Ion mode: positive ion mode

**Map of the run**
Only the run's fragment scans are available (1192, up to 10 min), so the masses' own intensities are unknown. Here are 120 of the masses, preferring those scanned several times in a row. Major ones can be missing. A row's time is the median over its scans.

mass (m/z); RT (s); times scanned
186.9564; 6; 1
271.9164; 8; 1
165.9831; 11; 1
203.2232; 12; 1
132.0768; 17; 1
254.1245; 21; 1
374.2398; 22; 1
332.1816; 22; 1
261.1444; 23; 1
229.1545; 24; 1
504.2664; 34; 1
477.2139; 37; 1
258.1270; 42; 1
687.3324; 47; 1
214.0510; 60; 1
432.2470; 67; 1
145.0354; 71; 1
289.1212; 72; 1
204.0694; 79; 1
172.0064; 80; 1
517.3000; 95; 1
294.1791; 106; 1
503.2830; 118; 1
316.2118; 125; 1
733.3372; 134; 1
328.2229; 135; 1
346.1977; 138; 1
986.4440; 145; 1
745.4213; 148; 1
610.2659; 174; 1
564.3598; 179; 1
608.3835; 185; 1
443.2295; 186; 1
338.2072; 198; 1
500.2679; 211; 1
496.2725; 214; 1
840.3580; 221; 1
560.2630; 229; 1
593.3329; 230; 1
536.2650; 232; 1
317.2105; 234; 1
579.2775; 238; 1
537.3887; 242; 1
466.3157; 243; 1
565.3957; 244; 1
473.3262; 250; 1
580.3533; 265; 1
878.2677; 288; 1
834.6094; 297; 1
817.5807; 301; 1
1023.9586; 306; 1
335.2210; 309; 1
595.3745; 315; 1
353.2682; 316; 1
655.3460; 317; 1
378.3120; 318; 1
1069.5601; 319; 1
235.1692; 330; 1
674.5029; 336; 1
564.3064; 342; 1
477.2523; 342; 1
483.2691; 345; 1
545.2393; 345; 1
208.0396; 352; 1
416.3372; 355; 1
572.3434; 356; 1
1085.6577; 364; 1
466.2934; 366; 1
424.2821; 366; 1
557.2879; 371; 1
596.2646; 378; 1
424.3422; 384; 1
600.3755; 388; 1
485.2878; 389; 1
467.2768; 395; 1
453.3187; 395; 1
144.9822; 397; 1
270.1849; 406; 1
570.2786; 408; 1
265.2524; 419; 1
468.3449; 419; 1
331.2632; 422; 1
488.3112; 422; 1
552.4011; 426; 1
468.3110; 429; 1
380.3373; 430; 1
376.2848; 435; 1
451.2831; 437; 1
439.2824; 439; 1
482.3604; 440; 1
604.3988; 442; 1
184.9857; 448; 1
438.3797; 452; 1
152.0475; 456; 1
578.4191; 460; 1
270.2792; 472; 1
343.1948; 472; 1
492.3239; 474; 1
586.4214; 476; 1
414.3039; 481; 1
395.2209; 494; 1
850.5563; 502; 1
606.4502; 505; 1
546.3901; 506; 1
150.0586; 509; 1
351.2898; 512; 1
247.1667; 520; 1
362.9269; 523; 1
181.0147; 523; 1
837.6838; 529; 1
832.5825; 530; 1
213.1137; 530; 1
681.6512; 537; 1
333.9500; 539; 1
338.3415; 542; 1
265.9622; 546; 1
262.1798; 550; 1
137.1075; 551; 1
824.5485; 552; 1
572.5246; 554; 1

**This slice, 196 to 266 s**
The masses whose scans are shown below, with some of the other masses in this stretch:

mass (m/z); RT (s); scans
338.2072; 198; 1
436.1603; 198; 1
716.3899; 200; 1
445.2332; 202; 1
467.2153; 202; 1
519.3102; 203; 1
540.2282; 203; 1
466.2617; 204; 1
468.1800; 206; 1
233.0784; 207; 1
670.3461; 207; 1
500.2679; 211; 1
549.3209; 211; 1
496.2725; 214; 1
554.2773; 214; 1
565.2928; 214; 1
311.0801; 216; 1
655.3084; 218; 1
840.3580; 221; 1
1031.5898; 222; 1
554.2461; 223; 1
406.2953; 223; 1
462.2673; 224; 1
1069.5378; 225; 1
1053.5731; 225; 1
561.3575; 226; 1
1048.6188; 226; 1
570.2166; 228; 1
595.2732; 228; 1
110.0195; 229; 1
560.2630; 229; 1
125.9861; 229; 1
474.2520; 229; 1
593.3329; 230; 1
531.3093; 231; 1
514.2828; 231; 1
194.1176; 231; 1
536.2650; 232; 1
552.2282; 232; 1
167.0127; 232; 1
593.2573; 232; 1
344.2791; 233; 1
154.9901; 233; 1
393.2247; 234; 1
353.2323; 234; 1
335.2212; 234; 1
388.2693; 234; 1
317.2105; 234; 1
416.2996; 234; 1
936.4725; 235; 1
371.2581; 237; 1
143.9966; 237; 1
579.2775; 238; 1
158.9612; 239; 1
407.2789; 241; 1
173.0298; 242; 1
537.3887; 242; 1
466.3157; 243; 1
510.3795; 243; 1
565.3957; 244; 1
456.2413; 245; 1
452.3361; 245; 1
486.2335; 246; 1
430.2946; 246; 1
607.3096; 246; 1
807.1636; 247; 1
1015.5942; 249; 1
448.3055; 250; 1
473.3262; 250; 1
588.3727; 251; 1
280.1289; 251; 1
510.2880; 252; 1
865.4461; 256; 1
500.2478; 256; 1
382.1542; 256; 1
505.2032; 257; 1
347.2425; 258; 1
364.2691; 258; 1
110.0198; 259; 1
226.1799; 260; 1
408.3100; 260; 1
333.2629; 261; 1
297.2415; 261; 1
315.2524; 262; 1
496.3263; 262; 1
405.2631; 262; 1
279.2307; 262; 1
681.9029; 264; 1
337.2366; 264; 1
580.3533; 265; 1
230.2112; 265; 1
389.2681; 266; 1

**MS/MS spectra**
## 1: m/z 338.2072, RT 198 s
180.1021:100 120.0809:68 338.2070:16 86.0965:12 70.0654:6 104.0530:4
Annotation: Ion formula probably C17H28N3O4+. This ion alone may not settle the call.
Assigned peaks: m/z 338.2070 precursor; m/z 180.1021 C10H14NO2+ (C7H14N2O2 lost); m/z 120.0809 C8H10N+; m/z 86.0965 C5H12N+; m/z 70.0654 C4H8N+

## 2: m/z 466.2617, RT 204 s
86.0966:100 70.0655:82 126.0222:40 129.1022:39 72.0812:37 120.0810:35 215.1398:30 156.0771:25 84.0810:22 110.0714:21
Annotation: The ion is C25H40NO5S+. A better scan would help confirm this.
Assigned peaks: m/z 126.0222 C2H8NO3S+; m/z 120.0810 C8H10N+; m/z 86.0966 C5H12N+; m/z 84.0810 C5H10N+; m/z 72.0812 C4H10N+; m/z 70.0655 C4H8N+

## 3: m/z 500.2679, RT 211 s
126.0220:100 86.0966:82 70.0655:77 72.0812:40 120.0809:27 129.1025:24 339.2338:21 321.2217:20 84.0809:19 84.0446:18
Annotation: Ion formula probably C25H42NO7S+.
Assigned peaks: m/z 339.2338 C23H31O2+; m/z 321.2217 C23H29O+; m/z 126.0220 C2H8NO3S+; m/z 120.0809 C8H10N+; m/z 86.0966 C5H12N+; m/z 84.0809 C5H10N+; m/z 84.0446 C4H6NO+; m/z 72.0812 C4H10N+; m/z 70.0655 C4H8N+

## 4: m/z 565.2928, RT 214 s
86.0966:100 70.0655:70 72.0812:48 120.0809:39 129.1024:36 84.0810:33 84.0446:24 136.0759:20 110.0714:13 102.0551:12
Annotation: Fragments with one fitting formula: 136.0759 C8H10NO+, 129.1024 C6H13N2O+, 120.0809 C8H10N+, 110.0714 C5H8N3+, 102.0551 C4H8NO2+, 86.0966 C5H12N+, 84.0810 C5H10N+, 84.0446 C4H6NO+, 72.0812 C4H10N+, 70.0655 C4H8N+. Formula: undetermined. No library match.

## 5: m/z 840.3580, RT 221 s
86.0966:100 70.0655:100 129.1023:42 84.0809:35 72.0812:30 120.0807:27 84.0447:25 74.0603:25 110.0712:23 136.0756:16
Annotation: Fragments with one fitting formula: 136.0756 C8H10NO+, 129.1023 C6H13N2O+, 120.0807 C8H10N+, 110.0712 C5H8N3+, 86.0966 C5H12N+, 84.0809 C5H10N+, 84.0447 C4H6NO+, 74.0603 C3H8NO+, 72.0812 C4H10N+, 70.0655 C4H8N+. Formula: undetermined. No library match.

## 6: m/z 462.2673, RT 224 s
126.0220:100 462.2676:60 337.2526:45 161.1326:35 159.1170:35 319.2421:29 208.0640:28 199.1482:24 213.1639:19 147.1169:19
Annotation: Ion formula probably C26H40NO4S+.
Assigned peaks: m/z 462.2676 precursor; m/z 337.2526 C24H33O+ (C2H7NO3S lost); m/z 319.2421 C24H31+; m/z 213.1639 C16H21+; m/z 208.0640 C7H14NO4S+; m/z 199.1482 C15H19+; m/z 161.1326 C12H17+; m/z 159.1170 C12H15+; m/z 147.1169 C11H15+; m/z 126.0220 C2H8NO3S+

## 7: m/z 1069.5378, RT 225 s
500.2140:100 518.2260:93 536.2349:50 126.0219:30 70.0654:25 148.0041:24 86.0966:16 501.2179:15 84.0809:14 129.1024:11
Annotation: Fragments with one fitting formula: 129.1024 C6H13N2O+, 86.0966 C5H12N+, 84.0809 C5H10N+, 70.0654 C4H8N+. Formula: undetermined. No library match.

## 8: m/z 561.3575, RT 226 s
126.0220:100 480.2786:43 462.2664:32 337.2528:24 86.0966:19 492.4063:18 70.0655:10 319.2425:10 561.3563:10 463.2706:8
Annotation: Ion formula probably C28H53N2O7S+.
Assigned peaks: m/z 561.3563 precursor; m/z 480.2786 C26H42NO5S+; m/z 462.2664 C26H40NO4S+; m/z 337.2528 C16H37N2O3S+; m/z 319.2425 C16H35N2O2S+; m/z 126.0220 C2H8NO3S+; m/z 86.0966 C5H12N+; m/z 70.0655 C4H8N+
Chance of each structure for C28H49NO7S [M+NH4]+: CCC1C(O)C2C3CCC(C(C)CCC(=O)NCCS(=O)(=O)O)C3(C)CC(O)C2C2(C)CCC(O)CC12, p=0.10; COC1(OC)CCC2(C)C(CC(O)C3C2CCC2(C)C(C(C)CCC(=O)NCCS(=O)(=O)O)CCC32)C1 (in silico), p=0.06; not listed, p=0.84

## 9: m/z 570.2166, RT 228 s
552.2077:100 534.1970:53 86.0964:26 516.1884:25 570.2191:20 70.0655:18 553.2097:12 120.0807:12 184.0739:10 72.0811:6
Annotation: Precursor loses H2O to 552.2077, 2 H2O to 534.1970. Ranked ion formulas (unconfirmed): C26H36NO13+, score 0.88. Top candidate: [M+H]+ of C26H35NO13. Assuming C26H36NO13+: peaks explained: 552.2077 C26H34NO12+, 534.1970 C26H32NO11+, 516.1884 C26H30NO10+, 120.0807 C8H10N+, 86.0964 C5H12N+, 72.0811 C4H10N+, 70.0655 C4H8N+. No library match.

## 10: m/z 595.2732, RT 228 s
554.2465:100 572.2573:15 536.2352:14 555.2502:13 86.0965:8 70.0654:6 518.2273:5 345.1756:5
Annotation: Fragments with one fitting formula: 86.0965 C5H12N+, 70.0654 C4H8N+. Formula: undetermined. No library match.

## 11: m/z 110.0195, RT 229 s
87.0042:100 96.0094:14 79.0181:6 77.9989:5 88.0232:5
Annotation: Likely inorganic or metal-containing ion. A better scan would help confirm this.

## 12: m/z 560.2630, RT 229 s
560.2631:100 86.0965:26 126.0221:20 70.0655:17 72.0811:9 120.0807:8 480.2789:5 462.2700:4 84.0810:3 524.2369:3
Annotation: Fragments with one fitting formula: 120.0807 C8H10N+, 86.0965 C5H12N+, 84.0810 C5H10N+, 72.0811 C4H10N+, 70.0655 C4H8N+. Formula: undetermined. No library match.

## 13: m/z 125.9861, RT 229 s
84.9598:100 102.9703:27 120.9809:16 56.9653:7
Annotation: Likely calcium adduct ion: CaC3H4NO2+.

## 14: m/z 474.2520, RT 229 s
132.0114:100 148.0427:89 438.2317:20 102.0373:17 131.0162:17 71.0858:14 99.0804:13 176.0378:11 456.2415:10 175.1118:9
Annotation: Ion C23H40NO7S+, likely [M+H]+ of C23H39NO7S; structure open.
Assigned peaks: m/z 456.2415 C23H38NO6S+ (H2O lost); m/z 438.2317 C23H36NO5S+ (2 H2O lost); m/z 176.0378 C6H10NO3S+; m/z 175.1118 C12H15O+; m/z 148.0427 C5H10NO2S+; m/z 132.0114 C4H6NO2S+; m/z 131.0162 C5H7O2S+; m/z 102.0373 C4H8NS+; m/z 99.0804 C6H11O+; m/z 71.0858 C5H11+

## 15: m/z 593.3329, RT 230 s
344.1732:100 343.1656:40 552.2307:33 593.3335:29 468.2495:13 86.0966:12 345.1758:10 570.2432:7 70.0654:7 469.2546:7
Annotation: Ion C33H45N4O6+, likely [M+H]+ of C33H44N4O6; structure open. Likely class: Tetrapyrroles and derivatives.
Assigned peaks: m/z 593.3335 precursor; m/z 468.2495 C26H34N3O5+ (C7H11NO lost); m/z 344.1732 C19H24N2O4+•; m/z 343.1656 C19H23N2O4+; m/z 86.0966 C5H12N+; m/z 70.0654 C4H8N+
Chance of each structure for C33H44N4O6 [M+H]+: CCC1=C(C)C(Cc2[nH]c(C=C3N=C(CC4NC(=O)C(C)C4CC)C(C)=C3CCC(=O)O)c(CCC(=O)O)c2C)NC1=O (in silico), p=0.16; not listed, p=0.84

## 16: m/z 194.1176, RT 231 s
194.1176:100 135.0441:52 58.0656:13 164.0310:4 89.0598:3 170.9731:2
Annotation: Tentatively (4-carboxyphenyl)methyl-trimethylazanium, C[N+](C)(C)Cc1ccc(C(=O)O)cc1 (C11H16NO2, [M]+).
Assigned peaks: m/z 194.1176 precursor; m/z 135.0441 C8H7O2+ (C3H9N lost); m/z 58.0656 C3H8N+ (C8H8O2 lost)
Chance of each structure for C11H16NO2 [M]+: (4-carboxyphenyl)methyl-trimethylazanium, C[N+](C)(C)Cc1ccc(C(=O)O)cc1, p=0.57; (3-carboxyphenyl)methyl-trimethylazanium, C[N+](C)(C)Cc1cccc(C(=O)O)c1, p=0.06; not listed, p=0.37

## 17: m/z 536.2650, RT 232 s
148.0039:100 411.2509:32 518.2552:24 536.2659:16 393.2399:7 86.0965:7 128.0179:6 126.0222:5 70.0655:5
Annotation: [M+Na]+ of C26H43NO7S; a weak lead is CC(CCC(=O)NCCS(=O)(=O)O)C1CCC2C3C(O)CC4CC(O)CCC4(C)C3CC(=O)C12C or something close to it.
Assigned peaks: m/z 536.2659 precursor; m/z 518.2552 C26H41NNaO6S+ (H2O lost); m/z 411.2509 C24H36NaO4+ (C2H7NO3S lost); m/z 126.0222 C2H8NO3S+; m/z 86.0965 C5H12N+; m/z 70.0655 C4H8N+

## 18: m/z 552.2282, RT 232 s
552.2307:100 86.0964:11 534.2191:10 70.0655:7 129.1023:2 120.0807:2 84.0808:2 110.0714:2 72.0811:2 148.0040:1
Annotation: Precursor loses H2O to 534.2191. Fragments with one fitting formula: 129.1023 C6H13N2O+, 120.0807 C8H10N+, 110.0714 C5H8N3+, 86.0964 C5H12N+, 84.0808 C5H10N+, 72.0811 C4H10N+, 70.0655 C4H8N+. Ranked ion formulas (unconfirmed): C20H40N3NaO11P+, score 0.46. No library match.

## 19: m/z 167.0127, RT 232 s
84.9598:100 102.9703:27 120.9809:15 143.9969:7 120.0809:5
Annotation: Likely inorganic or metal-containing ion.

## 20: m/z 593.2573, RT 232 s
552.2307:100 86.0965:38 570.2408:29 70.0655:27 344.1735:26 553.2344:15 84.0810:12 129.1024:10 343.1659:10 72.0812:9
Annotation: Fragments with one fitting formula: 129.1024 C6H13N2O+, 86.0965 C5H12N+, 84.0810 C5H10N+, 72.0812 C4H10N+, 70.0655 C4H8N+. Formula: undetermined. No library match.

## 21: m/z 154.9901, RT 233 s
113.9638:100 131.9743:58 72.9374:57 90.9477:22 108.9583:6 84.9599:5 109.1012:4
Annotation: Likely inorganic or metal-containing ion.

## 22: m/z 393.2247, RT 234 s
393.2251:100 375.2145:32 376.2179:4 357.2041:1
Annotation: Tentatively 6-keto-PGF1a, CCCCCC(O)C=CC1C(O)CC(O)C1CC(=O)CCCCC(=O)O (C20H34O6, [M+Na]+).
Assigned peaks: m/z 393.2251 precursor; m/z 375.2145 C20H32NaO5+ (H2O lost)
Chance of each structure for C20H34O6 [M+Na]+: 6-keto-PGF1a, CCCCCC(O)C=CC1C(O)CC(O)C1CC(=O)CCCCC(=O)O, p=0.65; TXB2, CCCCCC(O)C=CC1OC(O)CC(O)C1CC=CCCCC(=O)O, p=0.12; 19R-Hydroxy-PGE1, CC(O)CCCC(O)C=CC1C(O)CC(=O)C1CCCCCCC(=O)O, p=0.06; not listed, p=0.17

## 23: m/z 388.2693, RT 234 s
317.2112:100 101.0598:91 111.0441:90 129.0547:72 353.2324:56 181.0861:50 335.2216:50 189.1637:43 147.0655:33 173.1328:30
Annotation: Comes out with scan 22, and together they fit one molecule, C20H34O6, as [M+Na]+ there and [M+NH4]+ here. Tentatively 6-keto-PGF1a, CCCCCC(O)C=CC1C(O)CC(O)C1CC(=O)CCCCC(=O)O (C20H34O6, [M+NH4]+).
Assigned peaks: m/z 353.2324 C20H33O5+ (H2O + NH3 lost); m/z 335.2216 C20H31O4+ (2 H2O + NH3 lost); m/z 317.2112 C20H29O3+; m/z 189.1637 C14H21+; m/z 181.0861 C10H13O3+; m/z 173.1328 C13H17+; m/z 147.0655 C6H11O4+; m/z 129.0547 C6H9O3+; m/z 111.0441 C6H7O2+; m/z 101.0598 C5H9O2+
Chance of each structure for C20H34O6 [M+NH4]+: 6-keto-PGF1a, CCCCCC(O)C=CC1C(O)CC(O)C1CC(=O)CCCCC(=O)O, p=0.60; CCCCCC(O)C=CC1C(O)CC2OC(C(O)CCCC(=O)O)CC21, p=0.05; CCCCCC=CCC(O)C=CC(O)C1CC(O)C(CCCC(=O)O)O1, p=0.04; not listed, p=0.31

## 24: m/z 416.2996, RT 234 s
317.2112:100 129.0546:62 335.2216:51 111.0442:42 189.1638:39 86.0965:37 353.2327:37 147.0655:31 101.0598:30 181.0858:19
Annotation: Ion formula probably C22H42NO6+.
Assigned peaks: m/z 353.2327 C20H33O5+; m/z 335.2216 C20H31O4+; m/z 317.2112 C20H29O3+; m/z 189.1638 C14H21+; m/z 181.0858 C10H13O3+; m/z 147.0655 C6H11O4+; m/z 129.0546 C6H9O3+; m/z 111.0442 C6H7O2+; m/z 101.0598 C5H9O2+

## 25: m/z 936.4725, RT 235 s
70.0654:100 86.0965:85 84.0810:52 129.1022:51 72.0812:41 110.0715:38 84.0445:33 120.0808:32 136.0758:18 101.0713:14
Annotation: Fragments with one fitting formula: 136.0758 C8H10NO+, 129.1022 C6H13N2O+, 120.0808 C8H10N+, 110.0715 C5H8N3+, 101.0713 C4H9N2O+, 86.0965 C5H12N+, 84.0810 C5H10N+, 84.0445 C4H6NO+, 72.0812 C4H10N+, 70.0654 C4H8N+. Formula: undetermined. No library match.

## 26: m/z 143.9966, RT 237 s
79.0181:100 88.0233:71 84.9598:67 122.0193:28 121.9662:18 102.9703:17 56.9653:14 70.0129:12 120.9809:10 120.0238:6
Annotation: Likely inorganic or metal-containing ion. A better scan would help confirm this.

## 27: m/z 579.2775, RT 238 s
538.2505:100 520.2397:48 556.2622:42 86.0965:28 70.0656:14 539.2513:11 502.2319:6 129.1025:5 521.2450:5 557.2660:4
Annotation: Fragments with one fitting formula: 129.1025 C6H13N2O+, 86.0965 C5H12N+, 70.0656 C4H8N+. Formula: undetermined. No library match.

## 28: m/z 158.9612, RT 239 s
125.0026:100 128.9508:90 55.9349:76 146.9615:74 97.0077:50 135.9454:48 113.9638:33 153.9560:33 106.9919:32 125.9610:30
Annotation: Likely inorganic or metal-containing ion.

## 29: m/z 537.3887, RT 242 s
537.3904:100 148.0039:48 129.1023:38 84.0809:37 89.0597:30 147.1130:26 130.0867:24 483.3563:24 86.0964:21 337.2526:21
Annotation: Likely Lys-CA, CC(CCC(=O)NC(CCCCN)C(=O)O)C1CCC2C3C(O)CC4CC(O)CCC4(C)C3CC(O)C12C or a close isomer (C30H52N2O6, [M+H]+).
Assigned peaks: m/z 537.3904 precursor; m/z 147.1130 C6H15N2O2+; m/z 130.0867 C6H12NO2+; m/z 129.1023 C6H13N2O+; m/z 86.0964 C5H12N+; m/z 84.0809 C5H10N+
Chance of each structure for C30H52N2O6 [M+H]+: Lys-CA, CC(CCC(=O)NC(CCCCN)C(=O)O)C1CCC2C3C(O)CC4CC(O)CCC4(C)C3CC(O)C12C, p=0.30; not listed, p=0.70

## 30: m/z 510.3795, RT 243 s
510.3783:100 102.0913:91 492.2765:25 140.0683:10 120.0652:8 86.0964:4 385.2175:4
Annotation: Fragments with one fitting formula: 120.0652 C4H10NO3+, 102.0913 C5H12NO+. Ranked ion formulas (unconfirmed): C29H52NO6+, score 0.36. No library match.

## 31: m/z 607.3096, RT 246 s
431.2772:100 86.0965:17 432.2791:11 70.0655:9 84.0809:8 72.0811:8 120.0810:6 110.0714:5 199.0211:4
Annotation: Ion formula probably C33H43N4O7+. A better scan would help confirm this.

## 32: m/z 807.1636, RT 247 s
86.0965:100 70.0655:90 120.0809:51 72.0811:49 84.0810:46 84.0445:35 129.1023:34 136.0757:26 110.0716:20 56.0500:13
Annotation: Fragments with one fitting formula: 136.0757 C8H10NO+, 129.1023 C6H13N2O+, 120.0809 C8H10N+, 110.0716 C5H8N3+, 86.0965 C5H12N+, 84.0810 C5H10N+, 84.0445 C4H6NO+, 72.0811 C4H10N+, 70.0655 C4H8N+, 56.0500 C3H6N+. Formula: undetermined. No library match.

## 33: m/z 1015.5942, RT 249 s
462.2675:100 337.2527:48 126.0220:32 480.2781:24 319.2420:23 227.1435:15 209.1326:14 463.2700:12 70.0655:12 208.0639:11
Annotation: Fragments with one fitting formula: 70.0655 C4H8N+. Formula: undetermined. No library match.

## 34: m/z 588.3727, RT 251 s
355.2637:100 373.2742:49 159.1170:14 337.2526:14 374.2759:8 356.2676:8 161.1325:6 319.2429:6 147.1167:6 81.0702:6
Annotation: Ion C30H54NO10+, likely [M+NH4]+ of C30H50O10; structure open. Much of the strong signal is not assigned to this ion.

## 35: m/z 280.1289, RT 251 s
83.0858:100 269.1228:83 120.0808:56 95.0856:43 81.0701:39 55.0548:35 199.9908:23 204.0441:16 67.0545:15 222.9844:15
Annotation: Fragments with one fitting formula: 120.0808 C8H10N+, 95.0856 C7H11+, 83.0858 C6H11+, 81.0701 C6H9+, 67.0545 C5H7+, 55.0548 C4H7+. Formula: undetermined. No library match.

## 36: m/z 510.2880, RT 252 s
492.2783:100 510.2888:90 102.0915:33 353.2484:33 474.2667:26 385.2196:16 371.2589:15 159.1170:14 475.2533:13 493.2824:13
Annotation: Ion formula probably C27H44NO6S+. A better scan would help confirm this.
Assigned peaks: m/z 510.2888 precursor; m/z 492.2783 C27H42NO5S+ (H2O lost); m/z 475.2533 C27H39O5S+ (H2O + NH3 lost); m/z 474.2667 C27H40NO4S+ (2 H2O lost); m/z 385.2196 C24H33O2S+; m/z 371.2589 C24H35O3+ (C3H9NO3S lost); m/z 353.2484 C24H33O2+; m/z 159.1170 C12H15+; m/z 102.0915 C5H12NO+

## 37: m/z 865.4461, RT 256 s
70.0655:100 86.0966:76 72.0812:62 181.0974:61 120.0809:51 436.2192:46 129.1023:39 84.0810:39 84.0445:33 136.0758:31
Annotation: Fragments with one fitting formula: 136.0758 C8H10NO+, 129.1023 C6H13N2O+, 120.0809 C8H10N+, 86.0966 C5H12N+, 84.0810 C5H10N+, 84.0445 C4H6NO+, 72.0812 C4H10N+, 70.0655 C4H8N+. Formula: undetermined. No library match.

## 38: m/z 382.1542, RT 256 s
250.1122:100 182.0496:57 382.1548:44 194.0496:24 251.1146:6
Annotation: [M+H]+ of C16H23N5O4S, probably CSc1nc(NCC=C(C)C)c2ncn(C3OC(CO)C(O)C3O)c2n1.
Assigned peaks: m/z 382.1548 precursor; m/z 250.1122 C11H16N5S+ from *n1cnc2c(NCC=C(C)C)nc(SC)nc21; m/z 194.0496 C7H8N5S+ (C9H16O4 lost); m/z 182.0496 C6H8N5S+
Chance of each structure for C16H23N5O4S [M+H]+: CSc1nc(NCC=C(C)C)c2ncn(C3OC(CO)C(O)C3O)c2n1, p=0.77; not listed, p=0.23

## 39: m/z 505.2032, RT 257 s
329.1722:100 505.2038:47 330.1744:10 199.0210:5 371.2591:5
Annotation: Ion C24H34NaO10+, likely [M+Na]+ of C24H34O10; structure open. A better scan would help confirm this.
Assigned peaks: m/z 505.2038 precursor; m/z 329.1722 C18H26NaO4+ (C6H8O6 lost); m/z 199.0210 C6H8NaO6+

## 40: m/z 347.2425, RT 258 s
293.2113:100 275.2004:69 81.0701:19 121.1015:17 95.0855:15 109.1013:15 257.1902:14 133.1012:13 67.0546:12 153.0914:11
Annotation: Ion C18H35O6+, likely [M+H]+ of C18H34O6; structure open. Likely class: Fatty Acyls.
Assigned peaks: m/z 293.2113 C18H29O3+ (3 H2O lost); m/z 275.2004 C18H27O2+; m/z 257.1902 C18H25O+; m/z 153.0914 C9H13O2+; m/z 133.1012 C10H13+; m/z 121.1015 C9H13+; m/z 109.1013 C8H13+; m/z 95.0855 C7H11+; m/z 81.0701 C6H9+; m/z 67.0546 C5H7+

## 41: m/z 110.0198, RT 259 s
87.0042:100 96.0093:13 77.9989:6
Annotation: Likely inorganic or metal-containing ion.

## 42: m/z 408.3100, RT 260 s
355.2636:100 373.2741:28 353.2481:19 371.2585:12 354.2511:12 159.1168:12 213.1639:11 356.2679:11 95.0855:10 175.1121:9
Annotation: [M+NH4]+ of C24H38O4; a weak lead is 7alpha-hydroxy-3-oxo-5beta-cholan-24-oate, CC(CCC(=O)O)C1CCC2C3C(O)CC4CC(=O)CCC4(C)C3CCC12C or something close to it. Likely class: Steroids and steroid derivatives.
Assigned peaks: m/z 373.2741 C24H37O3+ (H2O + NH3 lost); m/z 355.2636 C24H35O2+ (2 H2O + NH3 lost); m/z 213.1639 C16H21+; m/z 175.1121 C12H15O+; m/z 159.1168 C12H15+; m/z 95.0855 C7H11+

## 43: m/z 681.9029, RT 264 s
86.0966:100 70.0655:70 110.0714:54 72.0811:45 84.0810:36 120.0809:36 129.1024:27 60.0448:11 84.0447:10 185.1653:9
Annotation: Fragments with one fitting formula: 129.1024 C6H13N2O+, 120.0809 C8H10N+, 110.0714 C5H8N3+, 86.0966 C5H12N+, 84.0810 C5H10N+, 84.0447 C4H6NO+, 72.0811 C4H10N+, 70.0655 C4H8N+, 60.0448 C2H6NO+. Formula: undetermined. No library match.

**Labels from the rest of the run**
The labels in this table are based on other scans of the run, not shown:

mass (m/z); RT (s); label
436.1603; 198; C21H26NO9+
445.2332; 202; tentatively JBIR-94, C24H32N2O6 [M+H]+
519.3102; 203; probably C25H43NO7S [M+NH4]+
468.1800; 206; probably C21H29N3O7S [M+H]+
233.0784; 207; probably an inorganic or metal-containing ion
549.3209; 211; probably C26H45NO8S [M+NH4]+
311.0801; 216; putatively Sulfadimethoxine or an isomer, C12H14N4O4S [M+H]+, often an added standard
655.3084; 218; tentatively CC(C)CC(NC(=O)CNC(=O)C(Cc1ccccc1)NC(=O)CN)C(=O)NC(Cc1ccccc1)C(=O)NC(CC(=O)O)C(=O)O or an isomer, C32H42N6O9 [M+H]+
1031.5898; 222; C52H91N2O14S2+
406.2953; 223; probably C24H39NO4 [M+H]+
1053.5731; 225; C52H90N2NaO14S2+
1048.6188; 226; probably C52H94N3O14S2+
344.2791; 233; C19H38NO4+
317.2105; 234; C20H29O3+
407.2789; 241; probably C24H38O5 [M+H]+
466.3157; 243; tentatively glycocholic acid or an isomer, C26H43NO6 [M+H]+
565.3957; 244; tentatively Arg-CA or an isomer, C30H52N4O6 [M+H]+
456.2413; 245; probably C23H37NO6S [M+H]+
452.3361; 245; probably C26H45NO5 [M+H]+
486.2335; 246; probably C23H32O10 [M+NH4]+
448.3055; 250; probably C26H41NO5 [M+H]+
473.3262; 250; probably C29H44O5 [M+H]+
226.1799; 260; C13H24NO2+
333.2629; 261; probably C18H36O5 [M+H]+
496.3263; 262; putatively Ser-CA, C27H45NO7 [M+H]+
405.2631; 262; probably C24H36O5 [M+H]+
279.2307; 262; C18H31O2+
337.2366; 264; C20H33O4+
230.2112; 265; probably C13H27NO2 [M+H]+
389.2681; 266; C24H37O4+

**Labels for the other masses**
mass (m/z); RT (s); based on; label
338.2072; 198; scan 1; tentatively C17H28N3O4+
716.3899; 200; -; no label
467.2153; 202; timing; probably [M+Na]+ of the molecule that gives 445.2332 (tentatively JBIR-94)
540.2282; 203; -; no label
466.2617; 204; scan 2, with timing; probably [M+H-2H2O]+ of the molecule that gives 519.3102 (C25H43NO7S)
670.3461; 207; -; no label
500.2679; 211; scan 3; tentatively C25H42NO7S+
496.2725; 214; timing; probably [M+H-2H2O]+ of the molecule that gives 549.3209 (C26H45NO8S)
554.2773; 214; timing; probably [M+Na]+ of the molecule that gives 549.3209 (C26H45NO8S)
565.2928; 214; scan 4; no label
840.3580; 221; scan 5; no label
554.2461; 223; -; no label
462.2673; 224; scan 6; tentatively C26H40NO4S+
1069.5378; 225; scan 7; no label
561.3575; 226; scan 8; tentatively C28H53N2O7S+
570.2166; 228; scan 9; no label
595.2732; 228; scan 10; no label
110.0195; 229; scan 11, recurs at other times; probably an inorganic or metal-containing ion (perhaps background, or a peak's tail)
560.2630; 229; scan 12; no label
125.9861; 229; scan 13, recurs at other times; probably a calcium adduct ion (perhaps background, or a peak's tail)
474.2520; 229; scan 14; probably C23H39NO7S [M+H]+
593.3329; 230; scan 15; probably C33H44N4O6 [M+H]+
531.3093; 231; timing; probably [M+NH4]+ of the molecule that gives 536.2650 (C26H43NO7S)
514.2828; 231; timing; probably [M+H]+ of the molecule that gives 536.2650 (C26H43NO7S)
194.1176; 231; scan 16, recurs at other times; tentatively (4-carboxyphenyl)methyl-trimethylazanium, C11H16NO2 [M]+, usually a lab contaminant (perhaps background, or a peak's tail)
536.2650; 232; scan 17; tentatively CC(CCC(=O)NCCS(=O)(=O)O)C1CCC2C3C(O)CC4CC(O)CCC4(C)C3CC(=O)C12C or an isomer, C26H43NO7S [M+Na]+
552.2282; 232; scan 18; no label
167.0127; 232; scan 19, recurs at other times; probably an inorganic or metal-containing ion (perhaps background, or a peak's tail)
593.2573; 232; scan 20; no label
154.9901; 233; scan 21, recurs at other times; probably an inorganic or metal-containing ion (perhaps background, or a peak's tail)
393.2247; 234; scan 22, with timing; probably [M+Na]+ of the molecule that gives 388.2693 (tentatively 6-keto-PGF1a)
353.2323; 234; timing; probably [M+H-H2O]+ of the molecule that gives 388.2693 (tentatively 6-keto-PGF1a)
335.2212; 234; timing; probably [M+H-2H2O]+ of the molecule that gives 388.2693 (tentatively 6-keto-PGF1a)
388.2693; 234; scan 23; tentatively 6-keto-PGF1a, C20H34O6 [M+NH4]+
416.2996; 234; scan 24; tentatively C22H42NO6+
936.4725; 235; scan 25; no label
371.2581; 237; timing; probably [M+H-2H2O]+ of the molecule that gives 407.2789 (C24H38O5)
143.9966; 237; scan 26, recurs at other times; probably an inorganic or metal-containing ion (perhaps background, or a peak's tail)
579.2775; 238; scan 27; no label
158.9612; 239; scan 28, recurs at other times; probably an inorganic or metal-containing ion (perhaps background, or a peak's tail)
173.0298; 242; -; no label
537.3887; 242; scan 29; likely Lys-CA or an isomer, C30H52N2O6 [M+H]+
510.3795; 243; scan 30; no label
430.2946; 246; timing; probably [M+H-2H2O]+ of the molecule that gives 466.3157 (tentatively glycocholic acid or an isomer)
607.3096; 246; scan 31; tentatively C33H43N4O7+
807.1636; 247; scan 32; no label
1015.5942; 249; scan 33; no label
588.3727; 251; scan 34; probably C30H50O10 [M+NH4]+ (the spectrum may be mixed)
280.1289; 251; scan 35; no label
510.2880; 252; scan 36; tentatively C27H44NO6S+
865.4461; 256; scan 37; no label
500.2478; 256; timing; probably [M+NH4]+ of the molecule that gives 505.2032 (C24H34O10)
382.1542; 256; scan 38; likely CSc1nc(NCC=C(C)C)c2ncn(C3OC(CO)C(O)C3O)c2n1, C16H23N5O4S [M+H]+
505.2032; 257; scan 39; probably C24H34O10 [M+Na]+
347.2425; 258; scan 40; probably C18H34O6 [M+H]+
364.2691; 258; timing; probably [M+NH4]+ of the molecule that gives 347.2425 (C18H34O6)
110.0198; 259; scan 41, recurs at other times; probably an inorganic or metal-containing ion (perhaps background, or a peak's tail)
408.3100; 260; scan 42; tentatively 7alpha-hydroxy-3-oxo-5beta-cholan-24-oate or an isomer, C24H38O4 [M+NH4]+
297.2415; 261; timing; probably [M+H-2H2O]+ of the molecule that gives 333.2629 (C18H36O5)
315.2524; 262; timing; probably [M+H-H2O]+ of the molecule that gives 333.2629 (C18H36O5)
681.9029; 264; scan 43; no label
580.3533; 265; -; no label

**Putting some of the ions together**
- At 202 s, 2 masses probably come from one molecule, tentatively JBIR-94 (C24H32N2O6): 445.2332 [M+H]+ and 467.2153 [M+Na]+.
- At 203 s, 2 masses probably come from one molecule, C25H43NO7S: 519.3102 [M+NH4]+ and 466.2617 [M+H-2H2O]+.
- At 211 s, 3 masses probably come from one molecule, C26H45NO8S: 549.3209 [M+NH4]+, 554.2773 [M+Na]+ and 496.2725 [M+H-2H2O]+.
- At 232 s, 3 masses probably come from one molecule, tentatively CC(CCC(=O)NCCS(=O)(=O)O)C1CCC2C3C(O)CC4CC(O)CCC4(C)C3CC(=O)C12C or an isomer (C26H43NO7S): 536.2650 [M+Na]+, 514.2828 [M+H]+ and 531.3093 [M+NH4]+.
- At 234 s, 4 masses probably come from one molecule, tentatively 6-keto-PGF1a (C20H34O6): 388.2693 [M+NH4]+, 393.2247 [M+Na]+, 353.2323 [M+H-H2O]+ and 335.2212 [M+H-2H2O]+.
- At 241 s, 2 masses probably come from one molecule, C24H38O5: 407.2789 [M+H]+ and 371.2581 [M+H-2H2O]+.
- At 243 s, 2 masses probably come from one molecule, tentatively glycocholic acid or an isomer (C26H43NO6): 466.3157 [M+H]+ and 430.2946 [M+H-2H2O]+.
- At 257 s, 2 masses probably come from one molecule, C24H34O10: 505.2032 [M+Na]+ and 500.2478 [M+NH4]+.
- At 258 s, 2 masses probably come from one molecule, C18H34O6: 347.2425 [M+H]+ and 364.2691 [M+NH4]+.
- At 261 s, 3 masses probably come from one molecule, C18H36O5: 333.2629 [M+H]+, 315.2524 [M+H-H2O]+ and 297.2415 [M+H-2H2O]+.